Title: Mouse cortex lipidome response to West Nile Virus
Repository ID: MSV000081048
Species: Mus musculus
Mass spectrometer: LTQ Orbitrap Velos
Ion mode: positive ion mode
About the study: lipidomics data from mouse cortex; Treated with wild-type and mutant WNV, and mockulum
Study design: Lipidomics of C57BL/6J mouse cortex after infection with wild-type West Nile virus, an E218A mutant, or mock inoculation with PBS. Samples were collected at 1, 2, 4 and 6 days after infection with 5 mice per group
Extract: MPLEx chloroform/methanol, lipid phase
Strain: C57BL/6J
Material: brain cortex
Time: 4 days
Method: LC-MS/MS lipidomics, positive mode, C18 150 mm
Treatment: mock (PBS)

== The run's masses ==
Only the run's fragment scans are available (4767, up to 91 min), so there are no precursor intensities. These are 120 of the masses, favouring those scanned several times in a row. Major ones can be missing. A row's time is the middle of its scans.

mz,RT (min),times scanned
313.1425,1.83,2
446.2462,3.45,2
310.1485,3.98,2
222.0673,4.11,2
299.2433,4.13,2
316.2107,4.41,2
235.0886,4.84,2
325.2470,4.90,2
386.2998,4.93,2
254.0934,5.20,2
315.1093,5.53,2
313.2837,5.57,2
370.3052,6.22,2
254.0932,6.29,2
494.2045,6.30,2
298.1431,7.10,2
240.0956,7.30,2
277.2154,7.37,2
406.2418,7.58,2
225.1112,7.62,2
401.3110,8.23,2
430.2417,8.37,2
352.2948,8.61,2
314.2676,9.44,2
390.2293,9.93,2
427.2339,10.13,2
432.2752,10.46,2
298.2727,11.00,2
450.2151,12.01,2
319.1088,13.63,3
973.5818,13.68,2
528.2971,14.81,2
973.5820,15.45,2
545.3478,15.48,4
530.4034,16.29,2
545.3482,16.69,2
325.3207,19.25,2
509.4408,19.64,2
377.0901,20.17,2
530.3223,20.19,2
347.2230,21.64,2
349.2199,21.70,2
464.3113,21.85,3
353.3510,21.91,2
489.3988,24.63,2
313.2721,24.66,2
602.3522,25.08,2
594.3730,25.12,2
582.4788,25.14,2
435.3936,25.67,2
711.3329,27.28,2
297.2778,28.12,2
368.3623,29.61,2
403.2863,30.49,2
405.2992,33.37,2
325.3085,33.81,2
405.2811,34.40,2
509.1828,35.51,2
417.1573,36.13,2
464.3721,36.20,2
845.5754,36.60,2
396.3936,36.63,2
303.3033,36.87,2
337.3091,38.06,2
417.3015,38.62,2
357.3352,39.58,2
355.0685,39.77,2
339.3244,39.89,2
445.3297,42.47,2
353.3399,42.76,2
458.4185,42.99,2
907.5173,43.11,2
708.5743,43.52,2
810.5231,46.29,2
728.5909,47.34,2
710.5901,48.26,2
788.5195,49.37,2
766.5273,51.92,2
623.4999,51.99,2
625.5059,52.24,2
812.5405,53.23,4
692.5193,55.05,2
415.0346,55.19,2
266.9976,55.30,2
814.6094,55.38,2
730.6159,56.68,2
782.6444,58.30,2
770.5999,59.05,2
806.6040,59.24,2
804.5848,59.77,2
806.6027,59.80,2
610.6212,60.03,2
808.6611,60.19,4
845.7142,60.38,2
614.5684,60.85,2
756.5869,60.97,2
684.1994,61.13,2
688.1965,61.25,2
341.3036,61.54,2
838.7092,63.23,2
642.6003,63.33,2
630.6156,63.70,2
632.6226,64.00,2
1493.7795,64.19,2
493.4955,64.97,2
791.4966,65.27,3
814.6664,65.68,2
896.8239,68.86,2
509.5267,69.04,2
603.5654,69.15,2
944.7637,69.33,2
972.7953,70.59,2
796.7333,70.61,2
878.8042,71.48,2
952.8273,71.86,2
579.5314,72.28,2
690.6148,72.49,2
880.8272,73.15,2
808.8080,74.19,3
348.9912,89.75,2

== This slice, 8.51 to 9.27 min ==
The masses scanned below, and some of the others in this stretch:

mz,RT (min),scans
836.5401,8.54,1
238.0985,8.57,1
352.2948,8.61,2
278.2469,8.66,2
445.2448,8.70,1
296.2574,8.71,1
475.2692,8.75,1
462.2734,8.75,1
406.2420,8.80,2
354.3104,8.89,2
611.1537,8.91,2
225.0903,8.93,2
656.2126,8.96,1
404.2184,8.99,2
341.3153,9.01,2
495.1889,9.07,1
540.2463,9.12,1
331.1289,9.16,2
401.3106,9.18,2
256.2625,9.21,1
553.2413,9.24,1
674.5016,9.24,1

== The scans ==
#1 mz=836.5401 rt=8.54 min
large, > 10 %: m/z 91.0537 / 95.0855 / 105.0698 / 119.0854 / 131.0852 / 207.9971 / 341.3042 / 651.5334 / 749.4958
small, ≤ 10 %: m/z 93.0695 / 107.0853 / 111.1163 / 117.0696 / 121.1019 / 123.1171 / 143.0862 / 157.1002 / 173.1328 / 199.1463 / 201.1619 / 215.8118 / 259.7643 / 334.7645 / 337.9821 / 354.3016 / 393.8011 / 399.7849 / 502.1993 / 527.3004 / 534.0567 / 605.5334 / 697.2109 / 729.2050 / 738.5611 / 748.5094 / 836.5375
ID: [M+H]+ of PS 40:6, C46H78NO10P (rule-based lipid annotation).
Assigned peaks: 836.5375 = C46H79NO10P+ (precursor); 605.5334 = C35H73O7+; 527.3004 = C31H43O7+; 341.3042 = C21H41O3+; 173.1328 = C13H17+; 157.1002 = C12H13+; 143.0862 = C11H11+; 131.0852 = C10H11+; 123.1171 = C9H15+; 121.1019 = C9H13+; 119.0854 = C9H11+; 117.0696 = C9H9+; 111.1163 = C8H15+; 107.0853 = C8H11+; 105.0698 = C8H9+; 95.0855 = C7H11+; 93.0695 = C7H9+; 91.0537 = C7H7+

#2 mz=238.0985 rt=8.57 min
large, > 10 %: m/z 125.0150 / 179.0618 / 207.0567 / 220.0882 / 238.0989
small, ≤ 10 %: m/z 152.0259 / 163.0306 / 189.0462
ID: [M+H]+ of Ketamine (C13H16ClNO); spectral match. CNC1(c2ccccc2Cl)CCCCC1=O. Belongs to Benzene and substituted derivatives.
Assigned peaks: 238.0989 = C13H17ClNO+ (precursor); 220.0882 = C13H15ClN+ (H2O lost); 207.0567 = C12H12ClO+ (CH5N lost); 189.0462 = C12H10Cl+; 179.0618 = C11H12Cl+ (C2H5NO lost); 163.0306 = C10H8Cl+ (C3H9NO lost); 152.0259 = C8H7ClN+ (C5H10O lost); 125.0150 = C7H6Cl+ chlorobenzyl

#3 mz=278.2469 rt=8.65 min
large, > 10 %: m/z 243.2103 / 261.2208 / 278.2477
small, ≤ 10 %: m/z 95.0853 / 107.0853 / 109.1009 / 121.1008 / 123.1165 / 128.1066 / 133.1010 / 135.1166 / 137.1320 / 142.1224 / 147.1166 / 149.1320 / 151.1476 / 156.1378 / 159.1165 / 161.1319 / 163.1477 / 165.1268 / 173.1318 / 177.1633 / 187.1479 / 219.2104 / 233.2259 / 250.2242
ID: Ion formula C18H32NO+; adduct and structure open.
Assigned peaks: 278.2477 = C18H32NO+ (precursor); 261.2208 = C18H29O+ (NH3 lost); 243.2103 = C18H27+ (H2O + NH3 lost); 233.2259 = C17H29+ (CH3NO lost); 219.2104 = C16H27+ (C2H5NO lost); 177.1633 = C13H21+; 163.1477 = C12H19+; 161.1319 = C12H17+; 156.1378 = C9H18NO+; 151.1476 = C11H19+; 149.1320 = C11H17+; 147.1166 = C11H15+; 137.1320 = C10H17+; 135.1166 = C10H15+; 128.1066 = C7H14NO+; 123.1165 = C9H15+; 121.1008 = C9H13+; 109.1009 = C8H13+; 95.0853 = C7H11+

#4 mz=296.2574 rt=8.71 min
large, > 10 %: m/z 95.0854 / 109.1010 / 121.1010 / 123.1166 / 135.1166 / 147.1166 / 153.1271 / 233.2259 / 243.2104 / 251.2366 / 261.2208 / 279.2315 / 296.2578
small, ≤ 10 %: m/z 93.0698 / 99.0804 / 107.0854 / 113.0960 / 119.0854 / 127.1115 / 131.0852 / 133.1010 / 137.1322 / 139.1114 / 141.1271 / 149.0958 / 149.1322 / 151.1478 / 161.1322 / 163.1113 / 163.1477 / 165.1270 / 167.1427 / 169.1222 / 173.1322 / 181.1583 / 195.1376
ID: Ion formula C18H34NO2+; adduct and structure open.
Assigned peaks: 296.2578 = C18H34NO2+ (precursor); 279.2315 = C18H31O2+ (NH3 lost); 261.2208 = C18H29O+ (H2O + NH3 lost); 251.2366 = C17H31O+ (CH3NO lost); 243.2104 = C18H27+ (2 H2O + NH3 lost); 233.2259 = C17H29+ (CH5NO2 lost); 181.1583 = C12H21O+; 167.1427 = C11H19O+; 165.1270 = C11H17O+; 163.1477 = C12H19+; 161.1322 = C12H17+; 153.1271 = C10H17O+; 149.1322 = C11H17+; 149.0958 = C10H13O+; 147.1166 = C11H15+; 141.1271 = C9H17O+; 139.1114 = C9H15O+; 137.1322 = C10H17+; 135.1166 = C10H15+; 133.1010 = C10H13+; 127.1115 = C8H15O+; 123.1166 = C9H15+; 121.1010 = C9H13+; 119.0854 = C9H11+; 109.1010 = C8H13+; 107.0854 = C8H11+; 99.0804 = C6H11O+; 95.0854 = C7H11+; 93.0698 = C7H9+

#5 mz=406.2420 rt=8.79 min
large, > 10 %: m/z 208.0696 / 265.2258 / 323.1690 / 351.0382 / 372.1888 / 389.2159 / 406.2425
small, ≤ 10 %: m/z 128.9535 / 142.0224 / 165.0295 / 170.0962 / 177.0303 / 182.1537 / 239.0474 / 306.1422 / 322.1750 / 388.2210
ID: Neutral losses: NH3 to 389.2159. By mass alone: 170.0962 C12H12N+.

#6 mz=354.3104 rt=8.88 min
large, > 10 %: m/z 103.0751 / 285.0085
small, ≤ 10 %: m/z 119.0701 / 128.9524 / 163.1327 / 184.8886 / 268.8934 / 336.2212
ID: Likely siloxane background ion. A better scan would help confirm this.

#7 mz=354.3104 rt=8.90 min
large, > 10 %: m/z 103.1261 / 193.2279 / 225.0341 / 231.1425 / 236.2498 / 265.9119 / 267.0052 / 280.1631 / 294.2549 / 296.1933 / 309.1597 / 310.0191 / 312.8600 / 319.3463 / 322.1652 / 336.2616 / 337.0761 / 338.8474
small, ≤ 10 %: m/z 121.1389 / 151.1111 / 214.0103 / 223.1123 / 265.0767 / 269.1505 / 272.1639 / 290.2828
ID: Likely siloxane background ion. A better scan would help confirm this.

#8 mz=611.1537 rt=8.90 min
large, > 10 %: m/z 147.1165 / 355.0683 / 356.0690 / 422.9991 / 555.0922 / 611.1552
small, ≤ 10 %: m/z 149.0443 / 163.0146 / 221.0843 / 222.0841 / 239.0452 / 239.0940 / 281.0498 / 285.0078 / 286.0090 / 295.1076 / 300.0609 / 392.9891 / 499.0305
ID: Neutral losses: C4H8 to 555.0922. By mass alone: 147.1165 C11H15+.

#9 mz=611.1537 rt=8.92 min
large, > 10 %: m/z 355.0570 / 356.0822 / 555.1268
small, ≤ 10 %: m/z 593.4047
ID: Tentative formulas, best first: C22H31N2O18+, score 0.10.

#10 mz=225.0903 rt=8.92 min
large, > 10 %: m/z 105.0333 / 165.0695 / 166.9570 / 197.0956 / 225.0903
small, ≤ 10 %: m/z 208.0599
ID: [M+H-H2O]+ of C15H14O3; best candidate, uncertain: methyl 2-hydroxy-2,2-diphenylacetate, COC(=O)C(O)(c1ccccc1)c1ccccc1.
Assigned peaks: 225.0903 = C15H13O2+ (precursor); 197.0956 = C14H13O+ (CO lost); 165.0695 = C13H9+ (C2H4O2 lost); 105.0333 = C7H5O+
Structure candidates for C15H14O3 [M+H-H2O]+, most likely first: 67% methyl 2-hydroxy-2,2-diphenylacetate, COC(=O)C(O)(c1ccccc1)c1ccccc1; 33% something else

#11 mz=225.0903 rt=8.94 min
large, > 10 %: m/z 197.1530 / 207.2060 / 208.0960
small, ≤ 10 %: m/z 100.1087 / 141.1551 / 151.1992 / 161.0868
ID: Ion formula C15H13O2+; adduct and structure open. A better scan would help confirm this. Some main peaks are unassigned, so the spectrum may be mixed.

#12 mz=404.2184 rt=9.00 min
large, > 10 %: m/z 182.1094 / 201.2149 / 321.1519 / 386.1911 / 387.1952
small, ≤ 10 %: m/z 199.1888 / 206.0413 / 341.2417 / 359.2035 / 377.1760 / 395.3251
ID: Tentative formulas, best first: C18H34N3O5S+, score 0.51; C26H30NO3+, score 0.18. If right, neutral C18H33N3O5S, [M+H]+. Assuming C18H34N3O5S+: peaks explained: 387.1952 C18H31N2O5S+, 341.2417 C18H33N2O4+.

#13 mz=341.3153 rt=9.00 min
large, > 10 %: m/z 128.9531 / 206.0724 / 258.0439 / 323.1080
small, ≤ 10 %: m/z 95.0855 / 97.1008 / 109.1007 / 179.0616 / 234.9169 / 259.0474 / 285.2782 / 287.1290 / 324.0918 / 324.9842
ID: By mass alone: 109.1007 C8H13+, 95.0855 C7H11+.

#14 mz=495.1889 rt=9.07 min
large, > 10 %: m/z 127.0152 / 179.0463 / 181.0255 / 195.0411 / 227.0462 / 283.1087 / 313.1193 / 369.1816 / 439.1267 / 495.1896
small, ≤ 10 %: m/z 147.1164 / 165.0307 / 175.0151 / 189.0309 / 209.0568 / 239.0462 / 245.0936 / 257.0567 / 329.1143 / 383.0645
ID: Neutral losses: C4H8 to 439.1267. Tentative formulas, best first: C21H37O9P2+, score 0.78. If right, neutral C21H36O9P2, [M+H]+. Assuming C21H37O9P2+: assigned product ions: 439.1267 C17H29O9P2+, 383.0645 C13H21O9P2+, 369.1816 C19H30O5P+, 329.1143 C15H22O6P+, 313.1193 C15H22O5P+, 283.1087 C14H20O4P+, 257.0567 C11H14O5P+, 245.0936 C11H18O4P+, 239.0462 C11H12O4P+, 227.0462 C10H12O4P+, 209.0568 C7H14O5P+, 195.0411 C6H12O5P+, 181.0255 C5H10O5P+, 179.0463 C6H12O4P+, 175.0151 C6H8O4P+, 165.0307 C5H10O4P+, 147.1164 C11H15+, 127.0152 C2H8O4P+.

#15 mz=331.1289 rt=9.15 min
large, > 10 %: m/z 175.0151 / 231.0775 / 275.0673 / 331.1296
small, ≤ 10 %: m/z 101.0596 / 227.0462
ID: Best ion formula, uncertain: C15H24O6P+.
Assigned peaks: 331.1296 = C15H24O6P+ (precursor); 275.0673 = C11H16O6P+ (C4H8 lost); 231.0775 = C10H16O4P+; 227.0462 = C10H12O4P+; 175.0151 = C6H8O4P+; 101.0596 = C5H9O2+
Structure candidates for C15H23O6P [M+H]+, most likely first: 15% CCCCOP(=O)(OCC1(CO)COC1)Oc1ccccc1 (in silico); 85% something else

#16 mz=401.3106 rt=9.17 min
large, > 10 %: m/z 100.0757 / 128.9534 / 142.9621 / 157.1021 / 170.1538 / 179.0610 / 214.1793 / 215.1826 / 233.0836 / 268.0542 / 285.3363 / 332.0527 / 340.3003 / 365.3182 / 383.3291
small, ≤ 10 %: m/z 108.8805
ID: By mass alone: 170.1538 C10H20NO+, 100.0757 C5H10NO+.

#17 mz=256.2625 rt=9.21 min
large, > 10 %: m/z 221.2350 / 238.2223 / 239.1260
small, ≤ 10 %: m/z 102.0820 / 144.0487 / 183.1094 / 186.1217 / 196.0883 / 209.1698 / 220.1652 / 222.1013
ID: Best ion formula, uncertain: C16H34NO+. A better scan would help confirm this. Some main peaks are unassigned, so the spectrum may be mixed.

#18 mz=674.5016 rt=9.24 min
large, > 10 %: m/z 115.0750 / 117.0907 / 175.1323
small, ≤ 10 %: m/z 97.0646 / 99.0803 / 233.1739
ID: Likely PPG (11), CC(O)COC(C)COC(C)COC(C)COC(C)COC(C)COC(C)COC(C)COC(C)COC(C)COC(C)CO (C33H68O12, [M+NH4]+). Likely class: Organooxygen compounds.
Assigned peaks: 233.1739 = C12H25O4+; 175.1323 = C9H19O3+; 117.0907 = C6H13O2+; 115.0750 = C6H11O2+; 99.0803 = C6H11O+
Structure candidates for C33H68O12 [M+NH4]+, most likely first: 71% PPG (11), CC(O)COC(C)COC(C)COC(C)COC(C)COC(C)COC(C)COC(C)COC(C)COC(C)COC(C)CO; 29% something else

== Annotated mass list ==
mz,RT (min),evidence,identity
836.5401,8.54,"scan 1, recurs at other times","PS 40:6, C46H78NO10P [M+H]+ (perhaps background, or a peak's tail)"
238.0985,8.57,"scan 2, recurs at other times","putatively Ketamine, C13H16ClNO [M+H]+ (perhaps background, or a peak's tail)"
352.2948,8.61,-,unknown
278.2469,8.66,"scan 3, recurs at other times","C18H32NO+ (perhaps background, or a peak's tail)"
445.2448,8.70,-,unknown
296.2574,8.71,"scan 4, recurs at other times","C18H34NO2+ (perhaps background, or a peak's tail)"
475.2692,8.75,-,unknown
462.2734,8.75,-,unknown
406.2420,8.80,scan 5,unknown
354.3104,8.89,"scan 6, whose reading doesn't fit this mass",unknown
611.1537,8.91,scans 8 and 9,unknown
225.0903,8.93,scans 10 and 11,"tentatively methyl 2-hydroxy-2,2-diphenylacetate, C15H14O3 [M+H-H2O]+"
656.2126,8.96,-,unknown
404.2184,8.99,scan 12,unknown
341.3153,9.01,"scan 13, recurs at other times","unknown (perhaps background, or a peak's tail)"
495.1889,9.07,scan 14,unknown
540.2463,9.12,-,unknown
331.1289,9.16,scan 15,tentatively C15H24O6P+
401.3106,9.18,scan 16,unknown
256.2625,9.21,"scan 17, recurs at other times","tentatively C16H34NO+ (the spectrum may be mixed) (perhaps background, or a peak's tail)"
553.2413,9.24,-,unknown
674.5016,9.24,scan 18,"likely PPG (11), C33H68O12 [M+NH4]+, usually a lab contaminant"